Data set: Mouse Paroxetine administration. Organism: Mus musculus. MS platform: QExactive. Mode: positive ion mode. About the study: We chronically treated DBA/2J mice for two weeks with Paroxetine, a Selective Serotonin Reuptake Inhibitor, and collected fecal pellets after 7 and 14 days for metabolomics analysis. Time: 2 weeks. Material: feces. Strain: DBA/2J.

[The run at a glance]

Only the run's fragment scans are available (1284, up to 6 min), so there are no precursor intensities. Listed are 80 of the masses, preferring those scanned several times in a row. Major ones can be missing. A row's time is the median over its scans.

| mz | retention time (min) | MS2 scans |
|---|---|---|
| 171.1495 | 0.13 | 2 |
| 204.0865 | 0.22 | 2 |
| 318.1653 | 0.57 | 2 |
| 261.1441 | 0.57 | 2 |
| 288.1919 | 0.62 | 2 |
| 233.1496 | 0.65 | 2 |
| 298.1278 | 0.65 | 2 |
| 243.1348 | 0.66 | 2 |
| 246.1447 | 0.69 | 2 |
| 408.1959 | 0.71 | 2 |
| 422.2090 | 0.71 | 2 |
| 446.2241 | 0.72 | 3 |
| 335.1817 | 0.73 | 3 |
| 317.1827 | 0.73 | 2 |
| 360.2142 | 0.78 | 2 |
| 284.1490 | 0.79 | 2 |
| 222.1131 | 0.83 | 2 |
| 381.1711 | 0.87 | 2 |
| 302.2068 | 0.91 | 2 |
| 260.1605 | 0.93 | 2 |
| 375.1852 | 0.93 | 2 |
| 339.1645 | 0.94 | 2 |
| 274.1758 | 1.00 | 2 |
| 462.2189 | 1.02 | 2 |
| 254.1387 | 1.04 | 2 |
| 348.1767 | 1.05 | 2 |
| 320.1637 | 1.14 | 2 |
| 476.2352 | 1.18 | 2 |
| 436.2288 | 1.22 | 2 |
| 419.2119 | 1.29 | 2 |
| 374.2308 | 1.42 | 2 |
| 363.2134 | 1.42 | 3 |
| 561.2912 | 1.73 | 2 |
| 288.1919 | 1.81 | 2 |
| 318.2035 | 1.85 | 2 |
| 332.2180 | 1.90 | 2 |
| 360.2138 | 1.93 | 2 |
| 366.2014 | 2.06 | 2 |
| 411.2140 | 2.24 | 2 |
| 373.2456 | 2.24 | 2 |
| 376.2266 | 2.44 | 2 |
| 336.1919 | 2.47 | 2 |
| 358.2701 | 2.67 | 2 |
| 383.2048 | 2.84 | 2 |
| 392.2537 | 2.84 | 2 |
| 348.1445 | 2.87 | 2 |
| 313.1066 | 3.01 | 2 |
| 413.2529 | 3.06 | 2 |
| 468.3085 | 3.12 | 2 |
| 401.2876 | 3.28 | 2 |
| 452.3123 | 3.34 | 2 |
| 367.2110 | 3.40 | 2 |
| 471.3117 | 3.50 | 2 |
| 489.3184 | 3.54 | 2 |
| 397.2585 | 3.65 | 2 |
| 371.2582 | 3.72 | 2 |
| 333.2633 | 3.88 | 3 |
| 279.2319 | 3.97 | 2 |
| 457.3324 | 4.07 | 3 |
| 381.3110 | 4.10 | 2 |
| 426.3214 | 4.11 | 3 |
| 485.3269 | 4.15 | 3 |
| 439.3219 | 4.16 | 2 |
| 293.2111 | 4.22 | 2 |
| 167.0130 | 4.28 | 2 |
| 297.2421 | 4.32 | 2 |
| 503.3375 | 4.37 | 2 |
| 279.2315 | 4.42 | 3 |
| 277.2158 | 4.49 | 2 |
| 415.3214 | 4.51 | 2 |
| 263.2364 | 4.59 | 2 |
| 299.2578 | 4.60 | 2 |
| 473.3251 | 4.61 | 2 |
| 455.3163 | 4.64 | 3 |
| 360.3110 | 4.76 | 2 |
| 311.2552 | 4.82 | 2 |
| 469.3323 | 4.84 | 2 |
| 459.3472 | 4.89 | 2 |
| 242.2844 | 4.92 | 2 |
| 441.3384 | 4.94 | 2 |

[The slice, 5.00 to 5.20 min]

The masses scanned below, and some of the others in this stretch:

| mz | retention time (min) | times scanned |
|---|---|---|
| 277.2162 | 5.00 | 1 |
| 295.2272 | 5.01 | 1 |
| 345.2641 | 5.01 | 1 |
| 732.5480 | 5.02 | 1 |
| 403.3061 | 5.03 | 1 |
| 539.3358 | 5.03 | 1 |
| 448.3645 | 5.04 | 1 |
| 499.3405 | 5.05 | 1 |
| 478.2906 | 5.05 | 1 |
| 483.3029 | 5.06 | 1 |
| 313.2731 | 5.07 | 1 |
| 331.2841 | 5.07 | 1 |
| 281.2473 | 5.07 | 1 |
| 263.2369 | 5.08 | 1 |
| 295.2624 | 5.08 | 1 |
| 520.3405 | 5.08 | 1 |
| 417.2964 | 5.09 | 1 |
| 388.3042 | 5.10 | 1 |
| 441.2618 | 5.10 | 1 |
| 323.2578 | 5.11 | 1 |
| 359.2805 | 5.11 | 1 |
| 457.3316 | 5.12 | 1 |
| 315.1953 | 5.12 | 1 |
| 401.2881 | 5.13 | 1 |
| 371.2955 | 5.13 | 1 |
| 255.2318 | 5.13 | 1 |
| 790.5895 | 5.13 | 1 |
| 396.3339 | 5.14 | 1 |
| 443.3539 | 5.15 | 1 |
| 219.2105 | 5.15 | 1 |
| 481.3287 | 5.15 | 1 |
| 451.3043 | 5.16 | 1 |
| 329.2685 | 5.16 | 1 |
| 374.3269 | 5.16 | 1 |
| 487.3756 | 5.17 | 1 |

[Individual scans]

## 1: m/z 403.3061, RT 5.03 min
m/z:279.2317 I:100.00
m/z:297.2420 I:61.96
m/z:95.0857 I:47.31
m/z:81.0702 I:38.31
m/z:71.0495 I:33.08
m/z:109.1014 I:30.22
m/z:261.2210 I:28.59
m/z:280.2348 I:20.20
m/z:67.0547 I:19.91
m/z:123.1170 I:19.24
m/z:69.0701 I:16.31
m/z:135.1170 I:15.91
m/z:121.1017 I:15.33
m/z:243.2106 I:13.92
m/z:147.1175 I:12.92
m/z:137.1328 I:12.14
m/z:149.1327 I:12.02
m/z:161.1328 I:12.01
Peaks explained: 297.2420 C18H33O3+, 109.1014 C8H13+, 95.0857 C7H11+, 81.0702 C6H9+, 71.0495 C4H7O+, 67.0547 C5H7+. Likely formula C22H42O6 ([M+H]+, ion C22H43O6+). Estimated probability 0.81.

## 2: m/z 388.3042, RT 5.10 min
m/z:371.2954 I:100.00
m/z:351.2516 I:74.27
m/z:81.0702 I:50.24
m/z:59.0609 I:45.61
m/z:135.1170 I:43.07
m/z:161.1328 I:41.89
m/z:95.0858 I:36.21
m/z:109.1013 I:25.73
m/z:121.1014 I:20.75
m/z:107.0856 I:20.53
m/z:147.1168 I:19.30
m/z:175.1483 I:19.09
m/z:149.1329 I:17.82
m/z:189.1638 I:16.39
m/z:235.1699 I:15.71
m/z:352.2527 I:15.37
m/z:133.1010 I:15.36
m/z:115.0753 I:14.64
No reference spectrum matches. Formula: undetermined. Fragments with one fitting formula: 161.1328 C12H17+, 135.1170 C10H15+, 95.0858 C7H11+, 81.0702 C6H9+, 59.0609 C2H7N2+.

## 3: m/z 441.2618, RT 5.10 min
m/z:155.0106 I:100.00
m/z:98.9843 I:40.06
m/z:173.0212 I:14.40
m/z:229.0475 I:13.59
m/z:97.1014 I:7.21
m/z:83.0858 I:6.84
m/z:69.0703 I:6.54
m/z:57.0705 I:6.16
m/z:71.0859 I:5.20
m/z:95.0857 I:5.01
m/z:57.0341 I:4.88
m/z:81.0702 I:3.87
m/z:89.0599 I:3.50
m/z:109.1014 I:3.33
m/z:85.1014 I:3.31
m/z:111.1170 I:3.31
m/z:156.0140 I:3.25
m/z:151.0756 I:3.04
Comes out with scan 1, and the two masses fit one molecule, C22H42O6, as [M+H]+ there and [M+K]+ here. Going by this scan only: Assigned ions: 155.0106 C3H8O5P+, 98.9843 H4O4P+. Tentatively the lipid LPG O-14:1 (C20H41O8P, [M+H]+). Estimated probability 0.63.

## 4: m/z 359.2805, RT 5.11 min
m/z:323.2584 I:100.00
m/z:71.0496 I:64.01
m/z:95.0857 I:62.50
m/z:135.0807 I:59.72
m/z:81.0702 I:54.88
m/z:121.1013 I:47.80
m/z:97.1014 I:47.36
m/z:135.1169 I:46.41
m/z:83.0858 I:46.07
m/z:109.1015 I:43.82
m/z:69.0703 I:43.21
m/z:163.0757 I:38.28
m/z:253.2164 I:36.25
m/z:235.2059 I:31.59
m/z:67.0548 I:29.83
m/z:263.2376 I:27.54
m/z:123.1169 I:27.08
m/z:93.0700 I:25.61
Likely formula C20H38O5 ([M+H]+, ion C20H39O5+). Estimated probability 0.97.

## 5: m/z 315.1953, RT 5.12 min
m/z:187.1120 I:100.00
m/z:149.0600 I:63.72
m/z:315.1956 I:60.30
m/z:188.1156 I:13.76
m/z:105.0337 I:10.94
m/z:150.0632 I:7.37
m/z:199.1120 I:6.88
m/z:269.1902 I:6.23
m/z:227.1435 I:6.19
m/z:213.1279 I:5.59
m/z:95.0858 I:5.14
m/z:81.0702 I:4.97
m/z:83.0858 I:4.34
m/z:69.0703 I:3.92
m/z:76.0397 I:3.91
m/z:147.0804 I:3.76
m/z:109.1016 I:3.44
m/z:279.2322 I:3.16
Neutral losses: CH2O2 (formic acid (or H2O + CO)) to 269.1902, C4H8O2 (C4H8O2) to 227.1435. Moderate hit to 1,4a-dimethyl-9-oxo-7-propan-2-yl-3,4,10,10a-tetrahydro-2H-phenanthrene-1-carboxylic acid, CC(C)c1ccc2c(c1)C(=O)CC1C(C)(C(=O)O)CCCC21C; C20H26O3 as [M+H]+. The formula is firmer than the structure.

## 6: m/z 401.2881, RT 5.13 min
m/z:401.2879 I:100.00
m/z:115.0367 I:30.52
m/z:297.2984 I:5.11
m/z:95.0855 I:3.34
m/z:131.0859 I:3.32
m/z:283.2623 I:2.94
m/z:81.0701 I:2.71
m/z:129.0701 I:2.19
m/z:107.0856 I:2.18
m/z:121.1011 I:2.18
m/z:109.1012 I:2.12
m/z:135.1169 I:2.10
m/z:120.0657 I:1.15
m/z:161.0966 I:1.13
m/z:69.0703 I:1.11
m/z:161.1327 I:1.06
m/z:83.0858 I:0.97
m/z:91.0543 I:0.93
Best ion formula, uncertain: C20H42NaO6+. A better scan would help confirm this. Estimated probability 0.72.

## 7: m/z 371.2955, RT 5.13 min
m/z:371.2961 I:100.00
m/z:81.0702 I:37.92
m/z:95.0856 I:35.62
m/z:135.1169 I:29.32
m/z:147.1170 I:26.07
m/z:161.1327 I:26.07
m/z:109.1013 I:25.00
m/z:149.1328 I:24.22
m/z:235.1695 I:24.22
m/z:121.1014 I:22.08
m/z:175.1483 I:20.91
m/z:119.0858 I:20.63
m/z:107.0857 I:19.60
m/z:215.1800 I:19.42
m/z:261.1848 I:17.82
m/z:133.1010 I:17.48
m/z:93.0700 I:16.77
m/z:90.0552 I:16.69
Composition C25H39O2+; not identified further. Estimated probability 1.00.

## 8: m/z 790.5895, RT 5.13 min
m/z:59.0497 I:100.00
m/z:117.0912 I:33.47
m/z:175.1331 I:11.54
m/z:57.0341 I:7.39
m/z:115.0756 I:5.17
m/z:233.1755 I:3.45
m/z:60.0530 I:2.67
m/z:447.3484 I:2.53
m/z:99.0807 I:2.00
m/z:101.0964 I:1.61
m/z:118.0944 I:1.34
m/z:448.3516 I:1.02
Likely CC(O)COC(C)COC(C)COC(C)COC(C)COC(C)COC(C)COC(C)COC(C)COC(C)COC(C)COC(C)COC(C)CO (C39H80O14, [M+NH4]+). Estimated probability 0.77.
Ranked candidates for C39H80O14 [M+NH4]+: 0.77 CC(O)COC(C)COC(C)COC(C)COC(C)COC(C)COC(C)COC(C)COC(C)COC(C)COC(C)COC(C)COC(C)CO; 0.23 none of these

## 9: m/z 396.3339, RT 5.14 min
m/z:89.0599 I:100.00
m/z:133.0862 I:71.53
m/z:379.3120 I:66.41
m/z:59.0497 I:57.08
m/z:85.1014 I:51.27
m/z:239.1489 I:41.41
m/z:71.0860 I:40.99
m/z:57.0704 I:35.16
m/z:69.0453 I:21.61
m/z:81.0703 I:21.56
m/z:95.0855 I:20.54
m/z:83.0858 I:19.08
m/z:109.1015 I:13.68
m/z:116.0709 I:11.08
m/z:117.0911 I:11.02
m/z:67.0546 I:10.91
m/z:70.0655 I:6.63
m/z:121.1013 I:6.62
Best ion formula, uncertain: C20H46NO6+. Estimated probability 0.50.
Ranked candidates for C20H42O6 [M+NH4]+: 0.06 2-[2-[2-[2-(2-decoxyethoxy)ethoxy]ethoxy]ethoxy]ethanol, CCCCCCCCCCOCCOCCOCCOCCOCCO; 0.05 CCCCCCCCC(C)OCCOCCOCCOCCOCCO; 0.89 none of these

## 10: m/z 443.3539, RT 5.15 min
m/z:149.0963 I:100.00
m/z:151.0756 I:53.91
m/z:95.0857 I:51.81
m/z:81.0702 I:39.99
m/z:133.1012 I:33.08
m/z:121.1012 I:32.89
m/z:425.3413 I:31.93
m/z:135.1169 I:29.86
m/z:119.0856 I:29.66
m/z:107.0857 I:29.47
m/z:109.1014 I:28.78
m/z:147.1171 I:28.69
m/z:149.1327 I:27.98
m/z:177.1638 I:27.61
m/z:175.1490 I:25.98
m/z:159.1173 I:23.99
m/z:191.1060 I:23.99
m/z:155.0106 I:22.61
Fragments: 151.0756 C9H11O2+, 149.0963 C10H13O+, 95.0857 C7H11+, 81.0702 C6H9+. Likely formula C29H46O3 ([M+H]+, ion C29H47O3+). Estimated probability 0.89. Class: Prenol lipids.

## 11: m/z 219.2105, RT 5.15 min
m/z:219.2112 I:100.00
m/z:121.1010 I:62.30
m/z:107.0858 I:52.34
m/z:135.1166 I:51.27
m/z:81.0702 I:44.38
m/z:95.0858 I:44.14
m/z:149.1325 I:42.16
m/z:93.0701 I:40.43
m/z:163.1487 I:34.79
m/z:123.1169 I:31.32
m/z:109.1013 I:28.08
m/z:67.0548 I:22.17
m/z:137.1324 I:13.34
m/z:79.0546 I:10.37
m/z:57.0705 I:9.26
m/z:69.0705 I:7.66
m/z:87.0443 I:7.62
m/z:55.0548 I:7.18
Peaks explained: 135.1166 C10H15+, 121.1010 C9H13+, 107.0858 C8H11+. Composition C16H27+; not identified further. Estimated probability 1.00.

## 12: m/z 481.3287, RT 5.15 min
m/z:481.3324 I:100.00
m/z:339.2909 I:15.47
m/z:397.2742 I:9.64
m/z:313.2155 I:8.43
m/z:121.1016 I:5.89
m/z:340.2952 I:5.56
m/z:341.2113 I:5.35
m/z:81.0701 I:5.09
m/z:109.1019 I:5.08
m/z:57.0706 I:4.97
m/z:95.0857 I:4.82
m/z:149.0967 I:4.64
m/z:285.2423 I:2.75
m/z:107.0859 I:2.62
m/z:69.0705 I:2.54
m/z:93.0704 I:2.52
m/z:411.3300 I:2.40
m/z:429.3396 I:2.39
Likely formula C29H46O4 ([M+Na]+, ion C29H46NaO4+). Another ion of the same compound would help confirm this. Estimated probability 0.75.

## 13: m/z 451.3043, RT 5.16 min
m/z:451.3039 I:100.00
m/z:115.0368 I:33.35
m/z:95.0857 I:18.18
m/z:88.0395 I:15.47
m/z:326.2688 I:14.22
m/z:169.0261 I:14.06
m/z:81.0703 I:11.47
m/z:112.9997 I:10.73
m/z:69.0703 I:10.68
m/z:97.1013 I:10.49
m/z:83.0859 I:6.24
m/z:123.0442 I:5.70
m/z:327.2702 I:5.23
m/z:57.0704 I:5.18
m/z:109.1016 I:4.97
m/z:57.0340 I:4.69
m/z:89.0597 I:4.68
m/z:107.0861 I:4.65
Best ion formula, uncertain: C24H44NaO6+. A better scan would help confirm this. Estimated probability 0.76.

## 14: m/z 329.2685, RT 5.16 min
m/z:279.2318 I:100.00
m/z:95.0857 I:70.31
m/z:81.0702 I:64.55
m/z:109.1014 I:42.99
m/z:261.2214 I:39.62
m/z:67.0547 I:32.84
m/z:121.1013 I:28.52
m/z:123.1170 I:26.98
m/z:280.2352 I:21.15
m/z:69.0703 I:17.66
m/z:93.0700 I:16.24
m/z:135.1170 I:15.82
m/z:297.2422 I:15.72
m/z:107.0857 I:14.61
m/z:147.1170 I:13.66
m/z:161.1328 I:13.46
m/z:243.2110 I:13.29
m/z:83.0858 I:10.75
Level 3: related to the [M+H]+ ion of 8-hydroxy-8-(3-octyloxiran-2-yl)octanoic acid, CCCCCCCCC1OC1C(O)CCCCCCC(=O)O, with +CH2 (+14.0157 Da). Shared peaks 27, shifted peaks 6. Ion C19H37O4+, neutral C19H36O4. Suggests one more CH2 (methylated form or homolog). Treat the relationship as a lead only.

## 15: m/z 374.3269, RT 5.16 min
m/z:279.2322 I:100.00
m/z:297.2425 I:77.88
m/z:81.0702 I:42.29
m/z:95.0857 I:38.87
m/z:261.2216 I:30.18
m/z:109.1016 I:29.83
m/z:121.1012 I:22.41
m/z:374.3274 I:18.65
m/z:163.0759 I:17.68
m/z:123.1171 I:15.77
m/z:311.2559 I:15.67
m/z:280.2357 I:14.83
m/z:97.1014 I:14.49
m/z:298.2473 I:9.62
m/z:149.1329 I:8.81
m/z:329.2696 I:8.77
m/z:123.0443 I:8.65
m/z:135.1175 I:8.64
Peaks explained: 297.2425 C18H33O3+, 279.2322 C18H31O2+, 81.0702 C6H9+. Composition C21H44NO4+; not identified further. Estimated probability 0.91.

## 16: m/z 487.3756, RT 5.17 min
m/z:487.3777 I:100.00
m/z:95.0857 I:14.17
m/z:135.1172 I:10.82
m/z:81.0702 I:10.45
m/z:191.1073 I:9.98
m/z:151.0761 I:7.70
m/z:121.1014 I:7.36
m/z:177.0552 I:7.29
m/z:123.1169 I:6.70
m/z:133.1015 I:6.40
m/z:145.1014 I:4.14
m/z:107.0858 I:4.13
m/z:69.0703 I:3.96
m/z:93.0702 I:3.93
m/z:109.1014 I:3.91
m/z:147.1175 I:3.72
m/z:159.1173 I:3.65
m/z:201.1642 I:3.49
Formula only (level 4): ion C31H51O4+; adduct uncertain.

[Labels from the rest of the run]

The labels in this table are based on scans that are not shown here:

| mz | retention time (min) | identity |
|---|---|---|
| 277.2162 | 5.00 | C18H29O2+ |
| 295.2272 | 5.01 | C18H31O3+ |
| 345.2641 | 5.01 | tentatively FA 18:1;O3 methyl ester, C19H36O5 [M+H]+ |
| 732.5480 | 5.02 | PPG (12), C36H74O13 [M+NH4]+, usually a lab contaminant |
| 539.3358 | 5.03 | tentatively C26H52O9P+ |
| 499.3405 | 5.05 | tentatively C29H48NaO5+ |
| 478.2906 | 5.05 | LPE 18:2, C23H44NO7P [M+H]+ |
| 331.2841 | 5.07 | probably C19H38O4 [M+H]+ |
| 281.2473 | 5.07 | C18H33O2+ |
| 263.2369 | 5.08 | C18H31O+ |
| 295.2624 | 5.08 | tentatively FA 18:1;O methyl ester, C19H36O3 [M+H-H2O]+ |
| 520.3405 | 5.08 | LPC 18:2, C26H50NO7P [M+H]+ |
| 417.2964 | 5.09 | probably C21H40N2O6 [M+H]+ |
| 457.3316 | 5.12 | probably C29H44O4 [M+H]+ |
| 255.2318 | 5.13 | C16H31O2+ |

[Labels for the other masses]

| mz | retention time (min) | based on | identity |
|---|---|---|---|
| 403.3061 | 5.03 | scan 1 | probably C22H42O6 [M+H]+ |
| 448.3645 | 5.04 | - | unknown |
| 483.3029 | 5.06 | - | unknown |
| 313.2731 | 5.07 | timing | probably [M+H]+ of the molecule that gives 295.2624 (tentatively FA 18:1;O methyl ester) |
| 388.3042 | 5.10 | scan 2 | unknown |
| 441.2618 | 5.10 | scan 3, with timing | tentatively LPG O-14:1, C20H41O8P [M+H]+, though it may just be [M+K]+ of the molecule that gives 403.3061 (C22H42O6) |
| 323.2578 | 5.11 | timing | probably [M+H-2H2O]+ of the molecule that gives 359.2805 (C20H38O5) |
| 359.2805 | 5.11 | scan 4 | probably C20H38O5 [M+H]+ |
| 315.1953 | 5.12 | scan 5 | tentatively 1,4a-dimethyl-9-oxo-7-propan-2-yl-3,4,10,10a-tetrahydro-2H-phenanthrene-1-carboxylic acid or an isomer, C20H26O3 [M+H]+ |
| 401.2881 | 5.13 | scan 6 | tentatively C20H42NaO6+ |
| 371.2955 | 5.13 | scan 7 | C25H39O2+ |
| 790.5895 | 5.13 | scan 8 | likely CC(O)COC(C)COC(C)COC(C)COC(C)COC(C)COC(C)COC(C)COC(C)COC(C)COC(C)COC(C)COC(C)CO, C39H80O14 [M+NH4]+, usually a lab contaminant |
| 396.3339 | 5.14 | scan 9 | tentatively C20H46NO6+ |
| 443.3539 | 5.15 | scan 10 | probably C29H46O3 [M+H]+ |
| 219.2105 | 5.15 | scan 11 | C16H27+ |
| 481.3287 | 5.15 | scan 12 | probably C29H46O4 [M+Na]+ |
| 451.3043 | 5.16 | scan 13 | tentatively C24H44NaO6+ |
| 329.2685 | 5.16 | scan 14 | probably C19H36O4 [M+H]+ |
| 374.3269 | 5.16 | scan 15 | C21H44NO4+ |
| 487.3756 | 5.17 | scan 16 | C31H51O4+ |

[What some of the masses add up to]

- At 5.08 min, 2 masses probably come from one molecule, tentatively FA 18:1;O methyl ester (C19H36O3): 295.2624 [M+H-H2O]+ and 313.2731 [M+H]+.
- At 5.11 min, 2 masses probably come from one molecule, C20H38O5: 359.2805 [M+H]+ and 323.2578 [M+H-2H2O]+.